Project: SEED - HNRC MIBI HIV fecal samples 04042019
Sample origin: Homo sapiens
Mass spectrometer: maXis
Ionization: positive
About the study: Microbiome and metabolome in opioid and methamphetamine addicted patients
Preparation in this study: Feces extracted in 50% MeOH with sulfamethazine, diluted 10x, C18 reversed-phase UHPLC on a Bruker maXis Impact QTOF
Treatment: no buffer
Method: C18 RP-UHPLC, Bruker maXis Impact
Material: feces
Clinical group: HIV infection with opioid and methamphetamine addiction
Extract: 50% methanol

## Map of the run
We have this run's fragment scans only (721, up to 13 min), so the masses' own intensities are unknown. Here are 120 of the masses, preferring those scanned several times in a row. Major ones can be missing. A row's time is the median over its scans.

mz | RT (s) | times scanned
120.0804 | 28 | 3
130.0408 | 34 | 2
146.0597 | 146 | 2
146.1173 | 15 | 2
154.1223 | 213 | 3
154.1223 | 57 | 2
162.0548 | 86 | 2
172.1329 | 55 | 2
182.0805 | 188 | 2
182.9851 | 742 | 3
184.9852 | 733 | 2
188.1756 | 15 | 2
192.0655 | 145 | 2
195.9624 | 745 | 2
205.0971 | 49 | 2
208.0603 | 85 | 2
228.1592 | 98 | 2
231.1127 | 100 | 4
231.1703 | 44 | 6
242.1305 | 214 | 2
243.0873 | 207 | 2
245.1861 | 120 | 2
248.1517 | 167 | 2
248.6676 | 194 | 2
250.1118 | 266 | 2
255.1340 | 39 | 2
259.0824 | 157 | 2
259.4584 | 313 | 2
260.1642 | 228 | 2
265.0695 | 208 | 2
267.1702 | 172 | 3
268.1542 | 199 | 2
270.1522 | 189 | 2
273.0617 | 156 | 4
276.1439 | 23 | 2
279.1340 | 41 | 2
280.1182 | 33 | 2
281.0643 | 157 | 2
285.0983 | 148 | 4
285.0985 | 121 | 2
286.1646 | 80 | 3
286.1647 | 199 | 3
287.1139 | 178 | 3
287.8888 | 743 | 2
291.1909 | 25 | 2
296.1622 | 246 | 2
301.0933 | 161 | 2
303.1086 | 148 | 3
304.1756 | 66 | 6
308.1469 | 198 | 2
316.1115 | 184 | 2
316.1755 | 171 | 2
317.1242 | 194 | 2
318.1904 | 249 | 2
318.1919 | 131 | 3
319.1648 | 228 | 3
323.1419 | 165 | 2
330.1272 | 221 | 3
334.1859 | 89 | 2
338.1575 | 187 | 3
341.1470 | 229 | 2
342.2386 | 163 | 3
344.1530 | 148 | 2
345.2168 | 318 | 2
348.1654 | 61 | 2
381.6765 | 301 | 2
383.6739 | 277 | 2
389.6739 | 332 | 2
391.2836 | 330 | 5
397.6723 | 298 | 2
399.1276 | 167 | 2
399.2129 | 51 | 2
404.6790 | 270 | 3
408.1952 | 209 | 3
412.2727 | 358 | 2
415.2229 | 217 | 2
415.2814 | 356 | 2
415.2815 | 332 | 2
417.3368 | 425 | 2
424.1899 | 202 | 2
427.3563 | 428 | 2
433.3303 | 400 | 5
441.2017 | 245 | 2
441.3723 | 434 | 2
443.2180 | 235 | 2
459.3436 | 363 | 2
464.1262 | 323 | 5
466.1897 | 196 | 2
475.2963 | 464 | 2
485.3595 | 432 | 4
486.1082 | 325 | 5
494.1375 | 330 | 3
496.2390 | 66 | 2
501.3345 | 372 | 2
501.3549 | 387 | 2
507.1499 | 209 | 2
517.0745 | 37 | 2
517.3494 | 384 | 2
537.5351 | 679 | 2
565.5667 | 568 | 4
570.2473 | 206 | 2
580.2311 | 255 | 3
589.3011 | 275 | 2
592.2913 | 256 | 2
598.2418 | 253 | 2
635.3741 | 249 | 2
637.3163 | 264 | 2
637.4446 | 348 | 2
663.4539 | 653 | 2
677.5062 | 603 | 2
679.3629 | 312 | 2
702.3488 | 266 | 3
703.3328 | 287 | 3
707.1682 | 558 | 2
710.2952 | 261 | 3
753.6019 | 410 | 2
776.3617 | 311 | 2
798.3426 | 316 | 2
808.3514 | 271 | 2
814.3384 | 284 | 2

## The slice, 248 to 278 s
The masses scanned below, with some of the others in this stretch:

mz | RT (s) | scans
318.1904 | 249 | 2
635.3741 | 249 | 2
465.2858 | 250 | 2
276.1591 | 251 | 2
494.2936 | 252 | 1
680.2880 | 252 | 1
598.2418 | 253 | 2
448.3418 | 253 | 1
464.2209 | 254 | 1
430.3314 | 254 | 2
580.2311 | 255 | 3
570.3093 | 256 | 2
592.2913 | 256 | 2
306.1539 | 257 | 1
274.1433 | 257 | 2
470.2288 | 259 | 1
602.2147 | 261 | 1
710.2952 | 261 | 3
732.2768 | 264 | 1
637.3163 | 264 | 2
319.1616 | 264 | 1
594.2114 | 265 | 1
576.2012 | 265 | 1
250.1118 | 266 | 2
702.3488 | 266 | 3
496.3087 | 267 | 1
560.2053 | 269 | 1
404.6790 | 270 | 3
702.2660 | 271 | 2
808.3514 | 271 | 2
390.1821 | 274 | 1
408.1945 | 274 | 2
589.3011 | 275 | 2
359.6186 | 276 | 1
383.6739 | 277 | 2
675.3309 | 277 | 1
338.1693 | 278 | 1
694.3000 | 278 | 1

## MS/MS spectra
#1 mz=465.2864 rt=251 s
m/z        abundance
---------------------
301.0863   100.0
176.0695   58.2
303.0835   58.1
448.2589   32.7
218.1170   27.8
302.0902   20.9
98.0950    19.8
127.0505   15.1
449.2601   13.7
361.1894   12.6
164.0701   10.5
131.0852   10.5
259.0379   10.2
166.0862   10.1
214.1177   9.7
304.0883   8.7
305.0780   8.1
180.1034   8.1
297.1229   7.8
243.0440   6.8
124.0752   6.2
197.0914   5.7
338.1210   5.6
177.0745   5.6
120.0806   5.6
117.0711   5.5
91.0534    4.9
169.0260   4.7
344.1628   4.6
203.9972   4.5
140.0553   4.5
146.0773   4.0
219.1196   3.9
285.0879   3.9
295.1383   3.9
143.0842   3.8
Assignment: Tentative composition C27H37N4O3+. A better scan would help confirm this.

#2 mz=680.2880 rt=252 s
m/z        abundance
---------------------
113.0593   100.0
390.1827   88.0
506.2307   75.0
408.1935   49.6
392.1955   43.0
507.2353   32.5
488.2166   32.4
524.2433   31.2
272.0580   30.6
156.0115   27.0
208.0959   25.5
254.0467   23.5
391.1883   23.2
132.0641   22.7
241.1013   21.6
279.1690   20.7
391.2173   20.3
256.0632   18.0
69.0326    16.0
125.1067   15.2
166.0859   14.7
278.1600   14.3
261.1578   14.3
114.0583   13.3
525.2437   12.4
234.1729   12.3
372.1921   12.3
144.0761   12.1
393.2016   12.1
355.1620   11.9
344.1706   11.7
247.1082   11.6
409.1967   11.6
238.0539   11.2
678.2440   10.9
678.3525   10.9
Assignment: Fragments with one fitting formula: 144.0761 C5H10N3O2+, 132.0641 C5H10NO3+, 125.1067 C7H13N2+, 113.0593 C6H9O2+. Formula: undetermined. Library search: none.

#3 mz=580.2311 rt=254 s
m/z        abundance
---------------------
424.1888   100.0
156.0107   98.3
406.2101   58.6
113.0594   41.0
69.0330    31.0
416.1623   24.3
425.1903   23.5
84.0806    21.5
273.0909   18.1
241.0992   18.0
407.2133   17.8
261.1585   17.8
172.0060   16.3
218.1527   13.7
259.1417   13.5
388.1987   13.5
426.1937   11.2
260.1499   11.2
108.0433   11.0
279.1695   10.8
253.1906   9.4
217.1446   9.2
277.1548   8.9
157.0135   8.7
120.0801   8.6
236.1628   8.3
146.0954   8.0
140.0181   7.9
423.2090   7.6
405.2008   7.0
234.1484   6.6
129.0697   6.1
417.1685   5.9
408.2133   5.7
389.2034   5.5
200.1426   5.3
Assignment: Tentative composition C27H38N3O9S+. Confidence 0.55.
Annotated peaks: 424.1888 = C20H30N3O5S+ loss of C7H8O4; 416.1623 = C21H26N3O4S+ loss of C6H12O5; 406.2101 = C24H28N3O3+; 405.2008 = C21H29N2O6+ loss of C6H9NO3S; 279.1695 = C15H23N2O3+; 277.1548 = C15H21N2O3+; 261.1585 = C15H21N2O2+; 260.1499 = C15H20N2O2+•; 259.1417 = C15H19N2O2+; 253.1906 = C14H25N2O2+; 236.1628 = C14H22NO2+; 234.1484 = C14H20NO2+; 218.1527 = C14H20NO+; 200.1426 = C14H18N+; 172.0060 = C6H6NO3S+; 156.0107 = C6H6NO2S+; 146.0954 = C10H12N+; 140.0181 = C2H6NO6+; 129.0697 = C10H9+; 120.0801 = C8H10N+; 113.0594 = C6H9O2+; 108.0433 = C6H6NO+; 84.0806 = C5H10N+; 69.0330 = C4H5O+
Possible structures for C27H37N3O9S [M+H]+ (probability): CC(C)(O)CN(CC(O)C(Cc1ccccc1)NC(=O)OC1COC2OCC(O)C12)S(=O)(=O)c1ccc(N)cc1 (in silico) 15%; not listed 85%

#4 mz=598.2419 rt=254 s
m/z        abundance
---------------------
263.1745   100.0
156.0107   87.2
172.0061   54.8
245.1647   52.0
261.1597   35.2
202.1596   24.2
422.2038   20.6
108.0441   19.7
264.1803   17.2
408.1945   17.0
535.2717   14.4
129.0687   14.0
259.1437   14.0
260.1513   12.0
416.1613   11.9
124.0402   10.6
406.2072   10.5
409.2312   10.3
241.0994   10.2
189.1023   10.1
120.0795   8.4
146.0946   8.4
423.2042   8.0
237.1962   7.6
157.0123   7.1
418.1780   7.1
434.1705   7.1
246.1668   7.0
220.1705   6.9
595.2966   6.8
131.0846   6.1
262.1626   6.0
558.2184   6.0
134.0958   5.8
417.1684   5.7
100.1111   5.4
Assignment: Fragments with one fitting formula: 134.0958 C9H12N+, 131.0846 C10H11+, 129.0687 C10H9+, 120.0795 C8H10N+, 108.0441 C6H6NO+, 100.1111 C6H14N+. Formula: undetermined. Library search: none.

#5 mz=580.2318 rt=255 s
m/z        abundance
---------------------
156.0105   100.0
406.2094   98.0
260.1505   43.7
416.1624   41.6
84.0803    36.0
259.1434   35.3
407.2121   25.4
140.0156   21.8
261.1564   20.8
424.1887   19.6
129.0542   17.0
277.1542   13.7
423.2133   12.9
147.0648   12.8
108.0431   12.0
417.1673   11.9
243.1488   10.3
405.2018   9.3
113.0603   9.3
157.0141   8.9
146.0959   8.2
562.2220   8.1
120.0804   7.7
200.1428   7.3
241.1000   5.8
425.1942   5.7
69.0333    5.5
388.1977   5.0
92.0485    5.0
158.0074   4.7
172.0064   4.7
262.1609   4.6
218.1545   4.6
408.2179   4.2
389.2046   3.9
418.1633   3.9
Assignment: Tentative composition C27H38N3O9S+. Confidence 0.55.
Annotated peaks: 562.2220 = C27H36N3O8S+ loss of H2O; 424.1887 = C20H30N3O5S+ loss of C7H8O4; 416.1624 = C21H26N3O4S+ loss of C6H12O5; 406.2094 = C24H28N3O3+; 277.1542 = C15H21N2O3+; 260.1505 = C15H20N2O2+•; 259.1434 = C15H19N2O2+; 243.1488 = C15H19N2O+; 200.1428 = C14H18N+; 172.0064 = C6H6NO3S+; 158.0074 = C5H4NO5+; 156.0105 = C6H6NO2S+; 147.0648 = C6H11O4+; 146.0959 = C10H12N+; 140.0156 = C6H6NOS+; 129.0542 = C6H9O3+; 120.0804 = C8H10N+; 108.0431 = C6H6NO+; 92.0485 = C6H6N+; 84.0803 = C5H10N+; 69.0333 = C4H5O+
Possible structures for C27H37N3O9S [M+H]+ (probability): CC(C)(O)CN(CC(O)C(Cc1ccccc1)NC(=O)OC1COC2OCC(O)C12)S(=O)(=O)c1ccc(N)cc1 (in silico) 15%; not listed 85%

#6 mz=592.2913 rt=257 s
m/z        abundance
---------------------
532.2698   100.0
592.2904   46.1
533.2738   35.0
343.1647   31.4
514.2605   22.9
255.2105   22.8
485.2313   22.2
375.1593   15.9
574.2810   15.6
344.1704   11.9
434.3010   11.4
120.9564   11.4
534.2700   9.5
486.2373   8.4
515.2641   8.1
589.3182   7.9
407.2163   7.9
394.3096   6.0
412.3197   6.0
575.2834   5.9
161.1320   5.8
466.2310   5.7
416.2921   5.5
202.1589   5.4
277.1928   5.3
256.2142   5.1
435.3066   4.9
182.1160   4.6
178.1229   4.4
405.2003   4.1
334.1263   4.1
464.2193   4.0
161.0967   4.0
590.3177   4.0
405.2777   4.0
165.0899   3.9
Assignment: C29H47NNaO8S+; most likely C29H47NO8S as [M+Na]+. No structure assigned. Confidence 0.83.
Annotated peaks: 592.2904 = C29H47NNaO8S+ precursor; 574.2810 = C29H45NNaO7S+ loss of H2O; 434.3010 = C27H41NNaO2+ loss of C2H6O6S; 412.3197 = C27H42NO2+ loss of C2H5NaO6S; 255.2105 = C19H27+; 202.1589 = C14H20N+; 182.1160 = C10H16NO2+; 178.1229 = C11H16NO+; 161.1320 = C12H17+

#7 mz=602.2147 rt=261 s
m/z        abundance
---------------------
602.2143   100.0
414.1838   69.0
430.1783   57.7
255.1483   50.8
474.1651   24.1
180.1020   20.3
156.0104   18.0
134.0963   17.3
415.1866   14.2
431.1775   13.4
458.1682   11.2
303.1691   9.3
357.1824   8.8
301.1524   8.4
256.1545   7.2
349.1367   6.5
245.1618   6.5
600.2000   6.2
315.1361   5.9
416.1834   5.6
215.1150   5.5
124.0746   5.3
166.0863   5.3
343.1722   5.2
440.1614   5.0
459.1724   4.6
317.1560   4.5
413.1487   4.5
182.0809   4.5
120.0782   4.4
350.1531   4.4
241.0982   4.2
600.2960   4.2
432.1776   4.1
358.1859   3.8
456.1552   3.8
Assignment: Fragments with one fitting formula: 166.0863 C9H12NO2+, 134.0963 C9H12N+. Formula: undetermined. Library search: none.

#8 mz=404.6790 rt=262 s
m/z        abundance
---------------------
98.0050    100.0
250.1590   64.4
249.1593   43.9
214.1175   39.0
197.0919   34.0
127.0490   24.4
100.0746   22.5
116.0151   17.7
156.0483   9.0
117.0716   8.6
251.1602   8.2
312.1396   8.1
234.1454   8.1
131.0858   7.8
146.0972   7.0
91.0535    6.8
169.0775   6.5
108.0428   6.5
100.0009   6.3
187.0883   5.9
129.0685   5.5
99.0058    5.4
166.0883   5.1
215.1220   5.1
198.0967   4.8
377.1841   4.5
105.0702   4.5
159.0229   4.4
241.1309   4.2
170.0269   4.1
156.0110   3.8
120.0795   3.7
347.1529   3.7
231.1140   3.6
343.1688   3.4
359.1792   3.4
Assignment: Fragments with one fitting formula: 131.0858 C10H11+, 127.0490 C5H7N2O2+, 91.0535 C7H7+. Formula: undetermined. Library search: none.

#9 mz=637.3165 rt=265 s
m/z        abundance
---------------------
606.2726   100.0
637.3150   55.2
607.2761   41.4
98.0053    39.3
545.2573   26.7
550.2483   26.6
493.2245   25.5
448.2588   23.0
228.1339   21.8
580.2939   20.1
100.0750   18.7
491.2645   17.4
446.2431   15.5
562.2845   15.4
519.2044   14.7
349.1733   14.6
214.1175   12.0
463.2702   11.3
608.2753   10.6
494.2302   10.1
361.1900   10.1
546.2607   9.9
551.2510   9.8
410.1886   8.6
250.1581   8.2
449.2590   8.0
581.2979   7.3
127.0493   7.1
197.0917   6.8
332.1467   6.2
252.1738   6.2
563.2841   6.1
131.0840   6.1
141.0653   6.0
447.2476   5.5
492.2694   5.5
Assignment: Likely CNC(=O)NC(CCN1CCOCC1)C(=O)NC(CCC(Cc1ccccc1)NC(=O)OCc1cncs1)Cc1ccccc1 (C33H44N6O5S, [M+H]+). Confidence 0.79.
Annotated peaks: 637.3150 = C33H45N6O5S+ precursor; 606.2726 = C32H40N5O5S+ loss of CH5N; 580.2939 = C31H42N5O4S+ loss of C2H3NO; 562.2845 = C31H40N5O3S+ loss of C2H5NO2; 545.2573 = C31H37N4O3S+ loss of C2H8N2O2; 519.2044 = C28H31N4O4S+ loss of C5H14N2O; 493.2245 = C27H33N4O3S+ loss of C6H12N2O2; 228.1339 = C10H18N3O3+ (*C(=O)C(CCN1CCOCC1)NC(=O)NC); 214.1175 = C9H16N3O3+; 197.0917 = C9H13N2O3+; 141.0653 = C6H9N2O2+; 127.0493 = C5H7N2O2+; 100.0750 = C5H10NO+ methylene-morpholinium; 98.0053 = C4H4NS+ (*Cc1cncs1)
Possible structures for C33H44N6O5S [M+H]+ (probability): CNC(=O)NC(CCN1CCOCC1)C(=O)NC(CCC(Cc1ccccc1)NC(=O)OCc1cncs1)Cc1ccccc1 79%; not listed 21%

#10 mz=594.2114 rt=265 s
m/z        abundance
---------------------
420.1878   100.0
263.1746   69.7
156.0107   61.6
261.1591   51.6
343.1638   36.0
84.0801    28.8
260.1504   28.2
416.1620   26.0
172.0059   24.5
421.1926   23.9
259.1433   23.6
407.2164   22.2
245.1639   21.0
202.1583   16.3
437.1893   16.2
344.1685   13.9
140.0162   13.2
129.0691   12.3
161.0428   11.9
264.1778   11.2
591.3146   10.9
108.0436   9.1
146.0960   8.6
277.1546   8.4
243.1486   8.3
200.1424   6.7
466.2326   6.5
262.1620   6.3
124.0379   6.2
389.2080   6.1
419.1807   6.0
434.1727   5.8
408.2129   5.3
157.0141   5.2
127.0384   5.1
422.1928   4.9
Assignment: Fragments with one fitting formula: 146.0960 C10H12N+, 129.0691 C10H9+, 84.0801 C5H10N+. Often a marker: 84.0801 (lysine or pipecolate immonium); isomers are possible. Formula: undetermined. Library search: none.

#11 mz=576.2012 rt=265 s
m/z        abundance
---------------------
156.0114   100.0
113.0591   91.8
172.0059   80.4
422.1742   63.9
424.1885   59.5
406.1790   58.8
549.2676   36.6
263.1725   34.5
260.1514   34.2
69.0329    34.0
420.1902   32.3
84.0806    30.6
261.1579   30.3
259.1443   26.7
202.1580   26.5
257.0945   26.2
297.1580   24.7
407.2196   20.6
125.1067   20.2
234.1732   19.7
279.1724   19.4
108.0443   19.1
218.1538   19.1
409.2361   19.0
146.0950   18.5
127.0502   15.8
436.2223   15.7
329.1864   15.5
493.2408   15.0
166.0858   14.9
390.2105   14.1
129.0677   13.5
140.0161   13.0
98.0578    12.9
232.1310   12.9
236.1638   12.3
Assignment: Fragments with one fitting formula: 146.0950 C10H12N+, 125.1067 C7H13N2+, 108.0443 C6H6NO+, 84.0806 C5H10N+. Often a marker: 84.0806 (lysine or pipecolate immonium); isomers are possible. Formula: undetermined. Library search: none.

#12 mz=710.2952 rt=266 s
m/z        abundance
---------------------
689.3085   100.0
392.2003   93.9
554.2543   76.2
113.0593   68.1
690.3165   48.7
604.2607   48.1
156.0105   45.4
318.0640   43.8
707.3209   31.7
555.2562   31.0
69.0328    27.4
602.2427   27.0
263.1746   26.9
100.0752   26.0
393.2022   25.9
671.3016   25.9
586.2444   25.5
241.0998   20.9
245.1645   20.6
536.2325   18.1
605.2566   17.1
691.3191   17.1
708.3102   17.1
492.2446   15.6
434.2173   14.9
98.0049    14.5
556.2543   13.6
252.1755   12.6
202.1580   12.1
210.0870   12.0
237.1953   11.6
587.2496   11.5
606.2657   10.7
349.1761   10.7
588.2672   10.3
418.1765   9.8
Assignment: Fragments with one fitting formula: 113.0593 C6H9O2+. Formula: undetermined. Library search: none.

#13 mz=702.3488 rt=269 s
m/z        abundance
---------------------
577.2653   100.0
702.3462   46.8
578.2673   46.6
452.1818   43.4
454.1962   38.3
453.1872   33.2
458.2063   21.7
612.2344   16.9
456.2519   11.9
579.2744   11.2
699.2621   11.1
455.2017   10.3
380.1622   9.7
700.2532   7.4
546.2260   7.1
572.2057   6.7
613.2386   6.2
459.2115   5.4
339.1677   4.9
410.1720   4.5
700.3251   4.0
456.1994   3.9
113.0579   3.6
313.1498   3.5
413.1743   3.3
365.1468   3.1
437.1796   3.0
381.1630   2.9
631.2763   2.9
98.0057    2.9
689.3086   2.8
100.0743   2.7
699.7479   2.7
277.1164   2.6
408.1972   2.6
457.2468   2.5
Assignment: Formula: undetermined. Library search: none.

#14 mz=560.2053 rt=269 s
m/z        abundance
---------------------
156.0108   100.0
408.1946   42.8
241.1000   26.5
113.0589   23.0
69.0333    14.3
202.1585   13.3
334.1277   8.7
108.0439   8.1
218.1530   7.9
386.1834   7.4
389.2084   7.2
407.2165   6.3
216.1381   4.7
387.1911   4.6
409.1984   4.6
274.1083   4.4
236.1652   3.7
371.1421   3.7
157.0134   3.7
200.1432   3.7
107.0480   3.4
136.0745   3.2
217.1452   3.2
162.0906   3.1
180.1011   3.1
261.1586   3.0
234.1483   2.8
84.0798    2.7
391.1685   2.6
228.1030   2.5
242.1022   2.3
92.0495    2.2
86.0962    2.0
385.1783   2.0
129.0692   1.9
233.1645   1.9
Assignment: Fragments with one fitting formula: 69.0333 C4H5O+. Tentative formulas, best first: C27H34N3O8S+ 0.09. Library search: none.

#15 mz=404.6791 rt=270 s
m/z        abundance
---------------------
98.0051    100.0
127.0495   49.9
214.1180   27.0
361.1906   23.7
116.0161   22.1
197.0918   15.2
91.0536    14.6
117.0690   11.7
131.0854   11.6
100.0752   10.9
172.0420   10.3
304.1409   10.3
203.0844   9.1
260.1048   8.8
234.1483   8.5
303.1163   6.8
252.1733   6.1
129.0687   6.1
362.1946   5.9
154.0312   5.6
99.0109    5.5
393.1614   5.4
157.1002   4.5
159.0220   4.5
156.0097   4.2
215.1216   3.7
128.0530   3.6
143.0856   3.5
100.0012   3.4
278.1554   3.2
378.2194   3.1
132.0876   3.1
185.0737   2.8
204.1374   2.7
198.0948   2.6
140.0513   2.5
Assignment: Fragments with one fitting formula: 131.0854 C10H11+, 129.0687 C10H9+, 127.0495 C5H7N2O2+, 117.0690 C9H9+, 91.0536 C7H7+. Formula: undetermined. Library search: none.

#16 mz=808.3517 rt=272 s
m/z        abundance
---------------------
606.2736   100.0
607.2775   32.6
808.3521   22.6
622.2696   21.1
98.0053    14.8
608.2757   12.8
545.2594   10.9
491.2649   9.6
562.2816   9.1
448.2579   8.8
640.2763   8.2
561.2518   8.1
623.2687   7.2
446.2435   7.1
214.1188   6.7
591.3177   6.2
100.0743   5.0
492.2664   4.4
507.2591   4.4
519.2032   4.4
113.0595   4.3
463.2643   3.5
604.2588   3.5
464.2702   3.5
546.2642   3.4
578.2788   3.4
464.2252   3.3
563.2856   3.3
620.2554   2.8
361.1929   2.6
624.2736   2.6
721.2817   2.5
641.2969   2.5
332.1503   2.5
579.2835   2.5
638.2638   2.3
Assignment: C40H54N7O7S2+; most likely C40H53N7O7S2 as [M+H]+. No structure assigned. Confidence 0.84. Likely class: Carboxylic acids and derivatives.
Annotated peaks: 808.3521 = C40H54N7O7S2+ precursor; 113.0595 = C6H9O2+; 98.0053 = C4H4NS+
Possible structures for C40H53N7O7S2 [M+H]+ (probability): CN(Cc1csc(C(C)(C)OO)n1)C(=O)NC(CCN1CCOCC1)C(=O)NC(CCC(Cc1ccccc1)NC(=O)OCc1cncs1)Cc1ccccc1 (in silico) 8%; CN(Cc1csc(C(C)(O)CO)n1)C(=O)NC(CCN1CCOCC1)C(=O)NC(CCC(Cc1ccccc1)NC(=O)OCc1cncs1)Cc1ccccc1 (in silico) 7%; not listed 85%

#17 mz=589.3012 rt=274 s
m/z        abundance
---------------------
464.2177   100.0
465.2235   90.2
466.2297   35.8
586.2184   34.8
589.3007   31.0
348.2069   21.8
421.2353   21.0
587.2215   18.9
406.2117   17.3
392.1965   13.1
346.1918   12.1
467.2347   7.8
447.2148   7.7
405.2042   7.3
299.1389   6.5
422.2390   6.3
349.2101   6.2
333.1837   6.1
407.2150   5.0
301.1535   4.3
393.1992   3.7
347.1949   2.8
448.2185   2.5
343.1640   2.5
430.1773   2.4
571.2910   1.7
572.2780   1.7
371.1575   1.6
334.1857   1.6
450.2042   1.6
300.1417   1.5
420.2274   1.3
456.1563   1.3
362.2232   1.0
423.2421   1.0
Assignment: C33H41N4O6+; most likely C33H40N4O6 as [M+H]+. No structure assigned. Confidence 0.86.
Annotated peaks: 589.3007 = C33H41N4O6+ precursor; 447.2148 = C28H31O5+ loss of C5H10N4O; 406.2117 = C24H28N3O3+ loss of C9H13NO3; 405.2042 = C26H29O4+ loss of C7H12N4O2; 392.1965 = C23H26N3O3+ loss of C10H15NO3; 333.1837 = C23H25O2+; 301.1535 = C17H21N2O3+; 299.1389 = C17H19N2O3+
Possible structures for C33H40N4O6 [M+H]+ (probability): CC=C1C(=CC2=NC(=Cc3[nH]c(CC4NC(=O)C(CC)=C4C)c(C)c3CCC(=O)O)C(CCC(=O)O)=C2C)NC(=O)C1C (in silico) 13%; not listed 87%

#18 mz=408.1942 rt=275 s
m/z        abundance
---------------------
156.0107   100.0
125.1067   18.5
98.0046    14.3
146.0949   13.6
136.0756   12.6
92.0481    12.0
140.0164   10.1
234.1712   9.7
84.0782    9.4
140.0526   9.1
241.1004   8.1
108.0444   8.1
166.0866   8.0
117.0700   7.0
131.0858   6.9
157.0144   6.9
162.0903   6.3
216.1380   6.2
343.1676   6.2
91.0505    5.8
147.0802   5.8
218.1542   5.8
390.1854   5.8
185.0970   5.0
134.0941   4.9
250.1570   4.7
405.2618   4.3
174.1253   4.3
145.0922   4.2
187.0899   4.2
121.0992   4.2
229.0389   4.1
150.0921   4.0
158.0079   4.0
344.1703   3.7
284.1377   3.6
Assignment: C20H30N3O4S+; most likely C20H29N3O4S as [M+H]+. No structure assigned. Confidence 0.79.
Annotated peaks: 343.1676 = C16H27N2O4S+ loss of C4H3N; 218.1542 = C14H20NO+ loss of C6H10N2O3S; 216.1380 = C14H18NO+ loss of C6H12N2O3S; 187.0899 = C8H15N2OS+; 166.0866 = C9H12NO2+; 162.0903 = C10H12NO+; 156.0107 = C6H6NO2S+; 147.0802 = C10H11O+; 146.0949 = C10H12N+; 140.0526 = C7H10NS+; 140.0164 = C6H6NOS+; 136.0756 = C8H10NO+; 131.0858 = C10H11+; 125.1067 = C7H13N2+; 117.0700 = C9H9+; 108.0444 = C6H6NO+; 98.0046 = C4H4NS+; 92.0481 = C6H6N+; 91.0505 = C2H7N2O2+
Possible structures for C20H29N3O4S [M+H]+ (probability): CC(C)CN(CC(O)C(N)C(O)c1ccccc1)S(=O)(=O)c1ccc(N)cc1 (in silico) 6%; CC(C)(O)CN(CC(O)C(N)Cc1ccccc1)S(=O)(=O)c1ccc(N)cc1 6%; CC(C)CN(CC(O)C(N)Cc1cccc(O)c1)S(=O)(=O)c1ccc(N)cc1 (in silico) 5%; CC(C)CN(CC(O)C(N)Cc1ccccc1O)S(=O)(=O)c1ccc(N)cc1 (in silico) 4%; not listed 79%

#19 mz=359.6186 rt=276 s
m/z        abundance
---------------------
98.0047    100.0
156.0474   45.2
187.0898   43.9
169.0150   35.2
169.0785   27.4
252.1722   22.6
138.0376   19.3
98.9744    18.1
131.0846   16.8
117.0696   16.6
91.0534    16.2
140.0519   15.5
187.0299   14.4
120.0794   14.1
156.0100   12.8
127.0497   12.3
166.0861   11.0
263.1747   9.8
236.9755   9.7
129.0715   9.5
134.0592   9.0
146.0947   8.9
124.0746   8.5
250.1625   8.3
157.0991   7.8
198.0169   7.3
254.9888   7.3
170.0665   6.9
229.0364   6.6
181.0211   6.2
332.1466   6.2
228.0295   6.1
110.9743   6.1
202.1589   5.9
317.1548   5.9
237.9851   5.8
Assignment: Fragments with one fitting formula: 131.0846 C10H11+, 127.0497 C5H7N2O2+, 117.0696 C9H9+, 91.0534 C7H7+. Often a marker: 91.0534 (benzyl or tropylium); isomers are possible. Formula: undetermined. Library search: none.

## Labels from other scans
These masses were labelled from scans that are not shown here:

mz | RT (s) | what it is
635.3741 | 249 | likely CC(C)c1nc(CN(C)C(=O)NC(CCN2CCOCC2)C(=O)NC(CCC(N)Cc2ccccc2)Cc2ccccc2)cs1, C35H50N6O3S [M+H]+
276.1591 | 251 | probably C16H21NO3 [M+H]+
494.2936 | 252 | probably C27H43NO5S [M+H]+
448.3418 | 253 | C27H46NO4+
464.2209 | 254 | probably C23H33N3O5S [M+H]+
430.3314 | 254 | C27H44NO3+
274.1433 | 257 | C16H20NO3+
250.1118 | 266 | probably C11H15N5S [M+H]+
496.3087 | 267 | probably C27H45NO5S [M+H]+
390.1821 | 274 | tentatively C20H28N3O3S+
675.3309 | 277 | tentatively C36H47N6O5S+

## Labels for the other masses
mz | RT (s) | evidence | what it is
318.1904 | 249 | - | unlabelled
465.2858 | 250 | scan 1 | tentatively C27H37N4O3+
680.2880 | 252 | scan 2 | unlabelled
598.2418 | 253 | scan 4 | unlabelled
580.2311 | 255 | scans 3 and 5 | tentatively C27H38N3O9S+
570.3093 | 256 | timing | probably [M+H]+ of the molecule that gives 592.2913 (C29H47NO8S)
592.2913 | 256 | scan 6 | probably C29H47NO8S [M+Na]+
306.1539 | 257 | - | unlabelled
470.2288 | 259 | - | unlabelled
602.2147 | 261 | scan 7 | unlabelled
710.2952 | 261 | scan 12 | unlabelled
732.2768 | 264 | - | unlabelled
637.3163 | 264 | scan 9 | likely CNC(=O)NC(CCN1CCOCC1)C(=O)NC(CCC(Cc1ccccc1)NC(=O)OCc1cncs1)Cc1ccccc1, C33H44N6O5S [M+H]+
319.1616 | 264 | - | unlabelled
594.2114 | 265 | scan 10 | unlabelled
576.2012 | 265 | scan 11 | unlabelled
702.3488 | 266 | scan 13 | unlabelled
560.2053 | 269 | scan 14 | unlabelled
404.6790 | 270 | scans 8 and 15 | unlabelled
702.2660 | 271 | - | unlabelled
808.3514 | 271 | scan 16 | probably C40H53N7O7S2 [M+H]+
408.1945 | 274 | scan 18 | probably C20H29N3O4S [M+H]+
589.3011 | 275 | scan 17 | probably C33H40N4O6 [M+H]+
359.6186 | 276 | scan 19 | unlabelled
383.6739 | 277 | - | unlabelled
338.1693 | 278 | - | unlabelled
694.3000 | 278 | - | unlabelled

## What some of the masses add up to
- At 256 s, 2 masses probably come from one molecule, C29H47NO8S: 592.2913 [M+Na]+ and 570.3093 [M+H]+.